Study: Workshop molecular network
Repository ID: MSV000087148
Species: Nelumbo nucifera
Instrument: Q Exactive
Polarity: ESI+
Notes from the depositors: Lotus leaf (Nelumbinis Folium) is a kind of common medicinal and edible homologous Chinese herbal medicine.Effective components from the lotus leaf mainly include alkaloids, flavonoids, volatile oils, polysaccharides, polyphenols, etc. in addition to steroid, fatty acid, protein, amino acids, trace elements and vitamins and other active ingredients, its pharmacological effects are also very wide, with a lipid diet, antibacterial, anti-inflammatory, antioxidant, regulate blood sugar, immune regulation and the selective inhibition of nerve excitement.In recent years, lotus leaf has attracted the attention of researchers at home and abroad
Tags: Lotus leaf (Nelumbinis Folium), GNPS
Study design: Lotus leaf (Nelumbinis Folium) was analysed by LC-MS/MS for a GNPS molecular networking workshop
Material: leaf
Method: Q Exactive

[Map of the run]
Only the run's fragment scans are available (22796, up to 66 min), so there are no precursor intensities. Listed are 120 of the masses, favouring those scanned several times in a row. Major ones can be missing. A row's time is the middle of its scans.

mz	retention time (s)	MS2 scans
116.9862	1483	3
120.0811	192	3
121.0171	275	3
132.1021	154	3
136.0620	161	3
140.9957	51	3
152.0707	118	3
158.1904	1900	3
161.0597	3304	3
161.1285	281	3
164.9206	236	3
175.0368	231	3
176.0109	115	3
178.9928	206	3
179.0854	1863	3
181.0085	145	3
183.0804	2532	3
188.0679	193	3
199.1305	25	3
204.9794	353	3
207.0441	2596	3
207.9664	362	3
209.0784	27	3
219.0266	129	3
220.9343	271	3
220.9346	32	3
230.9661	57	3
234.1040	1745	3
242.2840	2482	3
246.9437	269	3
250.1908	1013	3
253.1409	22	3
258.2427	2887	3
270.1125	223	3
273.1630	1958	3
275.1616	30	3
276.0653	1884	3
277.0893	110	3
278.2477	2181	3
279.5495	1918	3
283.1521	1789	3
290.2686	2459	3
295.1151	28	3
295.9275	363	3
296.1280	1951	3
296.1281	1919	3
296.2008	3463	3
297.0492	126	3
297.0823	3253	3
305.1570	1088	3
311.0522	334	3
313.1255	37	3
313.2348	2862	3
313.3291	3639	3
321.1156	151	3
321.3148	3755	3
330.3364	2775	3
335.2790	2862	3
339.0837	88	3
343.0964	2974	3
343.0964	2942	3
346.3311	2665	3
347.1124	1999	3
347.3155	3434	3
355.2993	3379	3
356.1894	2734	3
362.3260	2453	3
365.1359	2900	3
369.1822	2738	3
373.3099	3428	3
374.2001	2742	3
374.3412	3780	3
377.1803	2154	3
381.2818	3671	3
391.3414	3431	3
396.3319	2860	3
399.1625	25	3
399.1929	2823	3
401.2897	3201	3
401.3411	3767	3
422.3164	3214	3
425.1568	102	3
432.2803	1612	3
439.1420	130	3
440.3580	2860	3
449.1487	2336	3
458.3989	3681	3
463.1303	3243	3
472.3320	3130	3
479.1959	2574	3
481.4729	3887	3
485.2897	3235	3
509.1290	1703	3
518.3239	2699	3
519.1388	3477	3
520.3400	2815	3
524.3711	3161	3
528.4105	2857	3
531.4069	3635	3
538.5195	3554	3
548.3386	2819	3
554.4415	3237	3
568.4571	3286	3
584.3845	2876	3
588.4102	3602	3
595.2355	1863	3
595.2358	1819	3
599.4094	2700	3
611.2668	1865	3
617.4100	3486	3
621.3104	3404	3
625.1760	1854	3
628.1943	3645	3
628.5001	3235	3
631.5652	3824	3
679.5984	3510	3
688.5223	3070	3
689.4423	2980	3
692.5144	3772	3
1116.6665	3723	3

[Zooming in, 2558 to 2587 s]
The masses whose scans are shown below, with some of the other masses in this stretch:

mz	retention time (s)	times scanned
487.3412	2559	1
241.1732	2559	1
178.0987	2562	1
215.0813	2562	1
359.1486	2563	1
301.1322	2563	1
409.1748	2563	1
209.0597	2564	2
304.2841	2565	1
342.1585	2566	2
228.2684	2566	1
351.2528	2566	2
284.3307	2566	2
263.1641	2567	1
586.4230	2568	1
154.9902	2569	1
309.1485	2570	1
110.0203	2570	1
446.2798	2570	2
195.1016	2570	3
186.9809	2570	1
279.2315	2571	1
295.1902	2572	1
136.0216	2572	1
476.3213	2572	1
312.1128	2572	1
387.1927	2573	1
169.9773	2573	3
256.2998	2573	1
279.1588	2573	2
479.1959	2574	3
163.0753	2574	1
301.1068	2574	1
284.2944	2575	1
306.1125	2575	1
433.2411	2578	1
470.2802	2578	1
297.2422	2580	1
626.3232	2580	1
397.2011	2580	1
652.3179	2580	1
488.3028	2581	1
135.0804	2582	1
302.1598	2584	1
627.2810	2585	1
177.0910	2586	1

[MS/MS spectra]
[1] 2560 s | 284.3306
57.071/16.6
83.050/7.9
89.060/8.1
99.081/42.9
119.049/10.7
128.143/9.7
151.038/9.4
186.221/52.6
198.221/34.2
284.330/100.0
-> Tentative composition C19H42N+. (p = 0.65).
Peak assignments: m/z 57.071 C4H9+ | m/z 128.143 C8H18N+ loss of C11H24 | m/z 186.221 C12H28N+ loss of C7H14 | m/z 198.221 C13H28N+ loss of C6H14 | m/z 284.330 precursor

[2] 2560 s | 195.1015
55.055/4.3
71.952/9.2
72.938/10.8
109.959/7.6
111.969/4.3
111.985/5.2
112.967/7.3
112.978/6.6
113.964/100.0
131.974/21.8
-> Tentative composition C11H15O3+. This scan alone may not settle the call. Much of the strong signal is not assigned to this ion.

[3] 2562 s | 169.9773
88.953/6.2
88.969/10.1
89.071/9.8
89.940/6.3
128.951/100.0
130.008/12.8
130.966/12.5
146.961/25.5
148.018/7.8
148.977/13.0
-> Likely inorganic or metal-containing ion. (p = 0.80)

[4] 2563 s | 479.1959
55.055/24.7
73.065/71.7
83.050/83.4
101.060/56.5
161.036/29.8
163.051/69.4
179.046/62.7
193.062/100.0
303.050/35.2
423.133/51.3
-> Low-mass fragments fit 101.060 C5H9O2+, 83.050 C5H7O+, 73.065 C4H9O+. No confident formula. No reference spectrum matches.

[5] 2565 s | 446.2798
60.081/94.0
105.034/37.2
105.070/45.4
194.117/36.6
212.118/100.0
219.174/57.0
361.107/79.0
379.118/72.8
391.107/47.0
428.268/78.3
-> Ion formula C28H36N3O2+; adduct and structure open. This scan alone may not settle the call. (p = 0.96).
Peak assignments: m/z 60.081 C3H10N+ | m/z 105.034 C7H5O+ | m/z 105.070 C8H9+ | m/z 194.117 C11H16NO2+ | m/z 212.118 C13H14N3+ | m/z 219.174 C15H23O+

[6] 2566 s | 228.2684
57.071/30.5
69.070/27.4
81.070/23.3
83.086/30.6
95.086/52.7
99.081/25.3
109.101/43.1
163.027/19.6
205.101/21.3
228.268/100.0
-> Ion formula C15H34N+; adduct and structure open.

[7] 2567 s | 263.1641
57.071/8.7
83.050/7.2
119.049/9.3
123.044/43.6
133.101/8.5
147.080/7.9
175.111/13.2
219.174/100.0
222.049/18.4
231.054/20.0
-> Ion formula C16H23O3+; adduct and structure open. (p = 0.99).
Peak assignments: m/z 57.071 C4H9+ | m/z 83.050 C5H7O+ loss of C11H16O2 | m/z 119.049 C8H7O+ loss of C8H16O2 | m/z 123.044 C7H7O2+ loss of C9H16O | m/z 133.101 C10H13+ loss of C6H10O3 | m/z 147.080 C10H11O+ loss of C6H12O2 | m/z 175.111 C12H15O+ loss of C4H8O2 | m/z 219.174 C15H23O+ loss of CO2

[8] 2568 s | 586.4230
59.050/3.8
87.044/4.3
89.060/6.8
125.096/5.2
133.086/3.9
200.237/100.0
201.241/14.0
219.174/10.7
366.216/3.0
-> Low-mass fragments fit 125.096 C8H13O+, 89.060 C4H9O2+. No confident formula. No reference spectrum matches.

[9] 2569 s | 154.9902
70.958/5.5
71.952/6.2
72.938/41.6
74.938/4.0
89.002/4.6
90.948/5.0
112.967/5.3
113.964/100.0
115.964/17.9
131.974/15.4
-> Likely inorganic or metal-containing ion. (p = 0.80)

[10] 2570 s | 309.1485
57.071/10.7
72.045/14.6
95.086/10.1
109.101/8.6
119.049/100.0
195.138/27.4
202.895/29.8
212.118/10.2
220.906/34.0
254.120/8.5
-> Tentative composition C20H21O3+. (p = 0.65).
Peak assignments: m/z 57.071 C4H9+ | m/z 95.086 C7H11+ | m/z 109.101 C8H13+ | m/z 119.049 C8H7O+ loss of C12H14O2

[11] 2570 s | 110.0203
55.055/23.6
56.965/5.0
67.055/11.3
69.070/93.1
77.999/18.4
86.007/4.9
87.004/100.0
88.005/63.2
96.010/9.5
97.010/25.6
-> No confident formula. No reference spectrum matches.

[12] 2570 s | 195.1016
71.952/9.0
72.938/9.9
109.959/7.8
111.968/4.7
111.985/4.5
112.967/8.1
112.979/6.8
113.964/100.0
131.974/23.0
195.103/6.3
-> Tentative composition C11H15O3+. Much of the strong signal is not assigned to this ion.

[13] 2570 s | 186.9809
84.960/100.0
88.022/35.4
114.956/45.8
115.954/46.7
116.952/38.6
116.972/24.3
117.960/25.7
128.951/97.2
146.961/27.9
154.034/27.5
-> Likely inorganic or metal-containing ion. (p = 0.80)

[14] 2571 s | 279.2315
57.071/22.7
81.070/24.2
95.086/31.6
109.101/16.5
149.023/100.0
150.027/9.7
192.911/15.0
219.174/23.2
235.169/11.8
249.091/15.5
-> Low-mass fragments fit 109.101 C8H13+, 95.086 C7H11+, 81.070 C6H9+. No confident formula. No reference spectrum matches.

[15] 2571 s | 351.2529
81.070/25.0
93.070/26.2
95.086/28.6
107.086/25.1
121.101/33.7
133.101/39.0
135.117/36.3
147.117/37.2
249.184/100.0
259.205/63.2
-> C21H35O4+; most likely C21H34O4 as [M+H]+. No structure assigned. (p = 0.90).
Peak assignments: m/z 81.070 C6H9+ | m/z 93.070 C7H9+ | m/z 95.086 C7H11+ | m/z 107.086 C8H11+ | m/z 121.101 C9H13+ | m/z 133.101 C10H13+ | m/z 135.117 C10H15+ | m/z 147.117 C11H15+ | m/z 249.184 C16H25O2+ loss of C5H10O2 | m/z 259.205 C18H27O+ loss of C3H8O3

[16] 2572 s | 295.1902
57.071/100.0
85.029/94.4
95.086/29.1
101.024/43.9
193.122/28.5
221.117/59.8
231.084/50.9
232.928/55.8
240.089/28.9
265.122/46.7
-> C17H27O4+; most likely C17H26O4 as [M+H]+. No structure assigned. (p = 0.85).
Peak assignments: m/z 57.071 C4H9+ | m/z 85.029 C4H5O2+ | m/z 95.086 C7H11+ | m/z 101.024 C4H5O3+ loss of C13H22O | m/z 193.122 C12H17O2+ loss of C5H10O2 | m/z 221.117 C13H17O3+ loss of C4H10O

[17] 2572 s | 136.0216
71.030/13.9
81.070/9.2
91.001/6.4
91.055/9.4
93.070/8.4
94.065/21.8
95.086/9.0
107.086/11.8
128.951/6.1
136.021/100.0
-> Tentative composition C7H6NS+. This spectrum alone may not be enough to confirm it.

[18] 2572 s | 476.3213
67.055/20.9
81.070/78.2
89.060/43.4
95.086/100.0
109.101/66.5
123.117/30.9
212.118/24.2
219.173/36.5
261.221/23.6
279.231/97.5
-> C24H46NO8+; most likely C24H42O8 as [M+NH4]+. No structure assigned. (p = 0.87).
Peak assignments: m/z 67.055 C5H7+ | m/z 81.070 C6H9+ | m/z 89.060 C4H9O2+ | m/z 95.086 C7H11+ | m/z 109.101 C8H13+ | m/z 123.117 C9H15+

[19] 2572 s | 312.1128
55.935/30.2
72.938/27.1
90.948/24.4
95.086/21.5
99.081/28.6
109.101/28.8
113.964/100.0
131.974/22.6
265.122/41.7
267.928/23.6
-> Likely iron adduct ion: FeC13H24N2O3+. (p = 0.57)

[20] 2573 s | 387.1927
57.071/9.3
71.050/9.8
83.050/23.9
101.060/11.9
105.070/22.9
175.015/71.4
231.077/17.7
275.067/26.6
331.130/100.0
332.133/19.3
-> Tentative composition C21H27N2O5+. (p = 0.75).
Peak assignments: m/z 57.071 C4H9+ | m/z 71.050 C4H7O+ | m/z 83.050 C5H7O+ | m/z 101.060 C5H9O2+ | m/z 105.070 C8H9+ | m/z 231.077 C12H11N2O3+ loss of C9H16O2 | m/z 275.067 C13H11N2O5+ loss of C8H16 | m/z 331.130 C17H19N2O5+ loss of C4H8

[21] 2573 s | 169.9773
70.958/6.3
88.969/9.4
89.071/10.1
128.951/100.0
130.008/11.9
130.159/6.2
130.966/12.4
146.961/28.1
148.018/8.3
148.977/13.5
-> Likely inorganic or metal-containing ion. (p = 0.80)

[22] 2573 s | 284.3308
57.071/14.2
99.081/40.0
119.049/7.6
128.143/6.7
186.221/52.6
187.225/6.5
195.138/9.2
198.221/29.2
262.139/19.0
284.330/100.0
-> Tentative composition C19H42N+.

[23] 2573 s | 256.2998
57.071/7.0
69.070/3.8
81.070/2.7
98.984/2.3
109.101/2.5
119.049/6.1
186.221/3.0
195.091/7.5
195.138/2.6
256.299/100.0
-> Tentative composition C17H38N+.

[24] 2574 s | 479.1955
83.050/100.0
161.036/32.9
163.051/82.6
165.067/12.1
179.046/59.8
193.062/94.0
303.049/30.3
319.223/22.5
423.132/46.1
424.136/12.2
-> Low-mass fragments fit 83.050 C5H7O+. No confident formula. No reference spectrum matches.

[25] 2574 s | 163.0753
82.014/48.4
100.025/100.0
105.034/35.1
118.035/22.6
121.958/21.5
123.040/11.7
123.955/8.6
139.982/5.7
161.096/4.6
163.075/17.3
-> Tentative composition C10H11O2+. This spectrum alone may not be enough to confirm it. Much of the strong signal is not assigned to this ion.

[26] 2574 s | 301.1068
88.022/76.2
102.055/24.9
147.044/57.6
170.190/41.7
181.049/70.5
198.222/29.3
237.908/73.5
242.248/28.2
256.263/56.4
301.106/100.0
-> Low-mass fragments fit 102.055 C4H8NO2+. No confident formula. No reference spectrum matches.

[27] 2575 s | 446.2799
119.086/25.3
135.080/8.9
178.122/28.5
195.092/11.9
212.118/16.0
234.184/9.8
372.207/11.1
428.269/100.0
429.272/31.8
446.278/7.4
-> Ion formula C28H36N3O2+; adduct and structure open. (p = 0.98).
Peak assignments: m/z 119.086 C9H11+ | m/z 135.080 C9H11O+ | m/z 178.122 C11H16NO+ | m/z 195.092 C13H11N2+ | m/z 212.118 C13H14N3+ | m/z 372.207 C24H26N3O+ loss of C4H10O | m/z 428.269 C28H34N3O+ loss of H2O | m/z 446.278 precursor

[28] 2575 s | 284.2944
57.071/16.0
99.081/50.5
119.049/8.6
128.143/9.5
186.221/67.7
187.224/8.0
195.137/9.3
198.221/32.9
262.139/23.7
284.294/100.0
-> C18H38NO+; most likely C18H37NO as [M+H]+. No structure assigned. (p = 0.91).
Peak assignments: m/z 57.071 C4H9+ | m/z 99.081 C6H11O+ loss of C12H27N | m/z 128.143 C8H18N+ loss of C10H20O | m/z 186.221 C12H28N+ loss of C6H10O | m/z 198.221 C13H28N+ loss of C5H10O | m/z 284.294 precursor

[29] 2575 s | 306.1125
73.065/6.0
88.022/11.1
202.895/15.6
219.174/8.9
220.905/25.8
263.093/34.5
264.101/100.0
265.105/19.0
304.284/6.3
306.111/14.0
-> Ion formula C19H16NO3+; adduct and structure open.

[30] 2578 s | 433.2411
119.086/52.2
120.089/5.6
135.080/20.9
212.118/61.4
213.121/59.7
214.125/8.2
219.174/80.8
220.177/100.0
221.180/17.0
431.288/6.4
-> Low-mass fragments fit 135.080 C9H11O+, 119.086 C9H11+. No confident formula. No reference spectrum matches.

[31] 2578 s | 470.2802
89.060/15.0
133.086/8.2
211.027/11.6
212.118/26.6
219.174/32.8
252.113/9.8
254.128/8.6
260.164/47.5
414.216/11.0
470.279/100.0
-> Tentative composition C30H36N3O2+. (p = 0.63).
Peak assignments: m/z 212.118 C13H14N3+ | m/z 219.174 C15H23O+ | m/z 252.113 C15H14N3O+ | m/z 260.164 C16H22NO2+ | m/z 470.279 precursor

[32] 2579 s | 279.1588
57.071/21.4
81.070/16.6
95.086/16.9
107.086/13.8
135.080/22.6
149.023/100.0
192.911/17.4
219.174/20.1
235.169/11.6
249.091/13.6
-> C16H23O4+; most likely C16H22O4 as [M+H]+. No structure assigned. (p = 1.00). Likely class: Benzene and substituted derivatives.
Peak assignments: m/z 57.071 C4H9+ | m/z 81.070 C6H9+ loss of C10H14O4 | m/z 95.086 C7H11+ loss of C9H12O4 | m/z 107.086 C8H11+ loss of C8H12O4 | m/z 135.080 C9H11O+ loss of C7H12O3 | m/z 149.023 C8H5O3+ loss of C8H18O | m/z 235.169 C15H23O2+ loss of CO2
Candidates for C16H22O4 [M+H]+, with the chance of each: Dibutyl phthalate, CCCCOC(=O)c1ccccc1C(=O)OCCCC: 0.16 | CC(=O)OCc1c(C)c(C)c(C)c(C)c1COC(C)=O: 0.04 | CC(=O)OCc1c(C)c(C)c(COC(C)=O)c(C)c1C: 0.03 | none of these: 0.77

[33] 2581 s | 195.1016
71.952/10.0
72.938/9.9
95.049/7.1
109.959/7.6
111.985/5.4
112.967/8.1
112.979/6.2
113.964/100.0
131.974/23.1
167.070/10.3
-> Tentative composition C11H15O3+. Much of the strong signal is not assigned to this ion.

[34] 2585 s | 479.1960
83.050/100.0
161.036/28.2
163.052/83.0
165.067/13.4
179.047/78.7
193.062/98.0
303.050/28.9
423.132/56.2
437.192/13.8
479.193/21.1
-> Low-mass fragments fit 83.050 C5H7O+. No confident formula. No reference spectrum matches.

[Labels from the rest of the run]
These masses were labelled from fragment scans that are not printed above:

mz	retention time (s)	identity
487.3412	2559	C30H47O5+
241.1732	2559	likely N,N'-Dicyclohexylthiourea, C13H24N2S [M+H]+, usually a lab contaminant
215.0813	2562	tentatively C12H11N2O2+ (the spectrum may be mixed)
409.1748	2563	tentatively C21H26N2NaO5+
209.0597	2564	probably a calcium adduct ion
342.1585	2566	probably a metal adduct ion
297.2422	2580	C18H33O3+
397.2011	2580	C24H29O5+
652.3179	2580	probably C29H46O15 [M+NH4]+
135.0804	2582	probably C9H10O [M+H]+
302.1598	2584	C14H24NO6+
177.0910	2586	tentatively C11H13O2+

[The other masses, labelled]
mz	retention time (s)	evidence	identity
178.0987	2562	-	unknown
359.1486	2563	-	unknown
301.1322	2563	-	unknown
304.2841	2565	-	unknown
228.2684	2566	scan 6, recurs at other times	probably C15H34N+ (perhaps background, or a peak's tail)
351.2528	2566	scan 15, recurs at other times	probably C21H34O4 [M+H]+ (perhaps background, or a peak's tail)
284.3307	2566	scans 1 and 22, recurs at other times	tentatively C19H42N+ (perhaps background, or a peak's tail)
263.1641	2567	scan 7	C16H23O3+
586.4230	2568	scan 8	unknown
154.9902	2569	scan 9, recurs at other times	probably an inorganic or metal-containing ion (perhaps background, or a peak's tail)
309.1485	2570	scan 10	tentatively C20H21O3+
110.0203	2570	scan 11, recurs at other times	unknown (perhaps background, or a peak's tail)
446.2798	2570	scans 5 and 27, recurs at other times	probably C28H36N3O2+ (perhaps background, or a peak's tail)
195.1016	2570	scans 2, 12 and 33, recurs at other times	tentatively C11H15O3+ (the spectrum may be mixed) (perhaps background, or a peak's tail)
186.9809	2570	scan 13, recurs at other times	probably an inorganic or metal-containing ion (perhaps background, or a peak's tail)
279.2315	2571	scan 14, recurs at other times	unknown (perhaps background, or a peak's tail)
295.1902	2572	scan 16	probably C17H26O4 [M+H]+
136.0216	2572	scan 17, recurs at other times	tentatively C7H6NS+ (perhaps background, or a peak's tail)
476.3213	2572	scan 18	probably C24H42O8 [M+NH4]+
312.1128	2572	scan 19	probably an iron adduct ion
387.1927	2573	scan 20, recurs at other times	tentatively C21H27N2O5+ (perhaps background, or a peak's tail)
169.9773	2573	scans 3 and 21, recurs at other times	probably an inorganic or metal-containing ion (perhaps background, or a peak's tail)
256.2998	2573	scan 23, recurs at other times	tentatively C17H38N+ (perhaps background, or a peak's tail)
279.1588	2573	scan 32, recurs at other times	probably C16H22O4 [M+H]+ (perhaps background, or a peak's tail)
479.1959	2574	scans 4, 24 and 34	unknown
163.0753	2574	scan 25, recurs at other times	tentatively C10H11O2+ (the spectrum may be mixed) (perhaps background, or a peak's tail)
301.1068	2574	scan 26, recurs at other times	unknown (perhaps background, or a peak's tail)
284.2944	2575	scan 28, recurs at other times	probably C18H37NO [M+H]+ (perhaps background, or a peak's tail)
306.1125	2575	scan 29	probably C19H16NO3+
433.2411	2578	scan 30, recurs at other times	unknown (perhaps background, or a peak's tail)
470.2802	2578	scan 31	tentatively C30H36N3O2+
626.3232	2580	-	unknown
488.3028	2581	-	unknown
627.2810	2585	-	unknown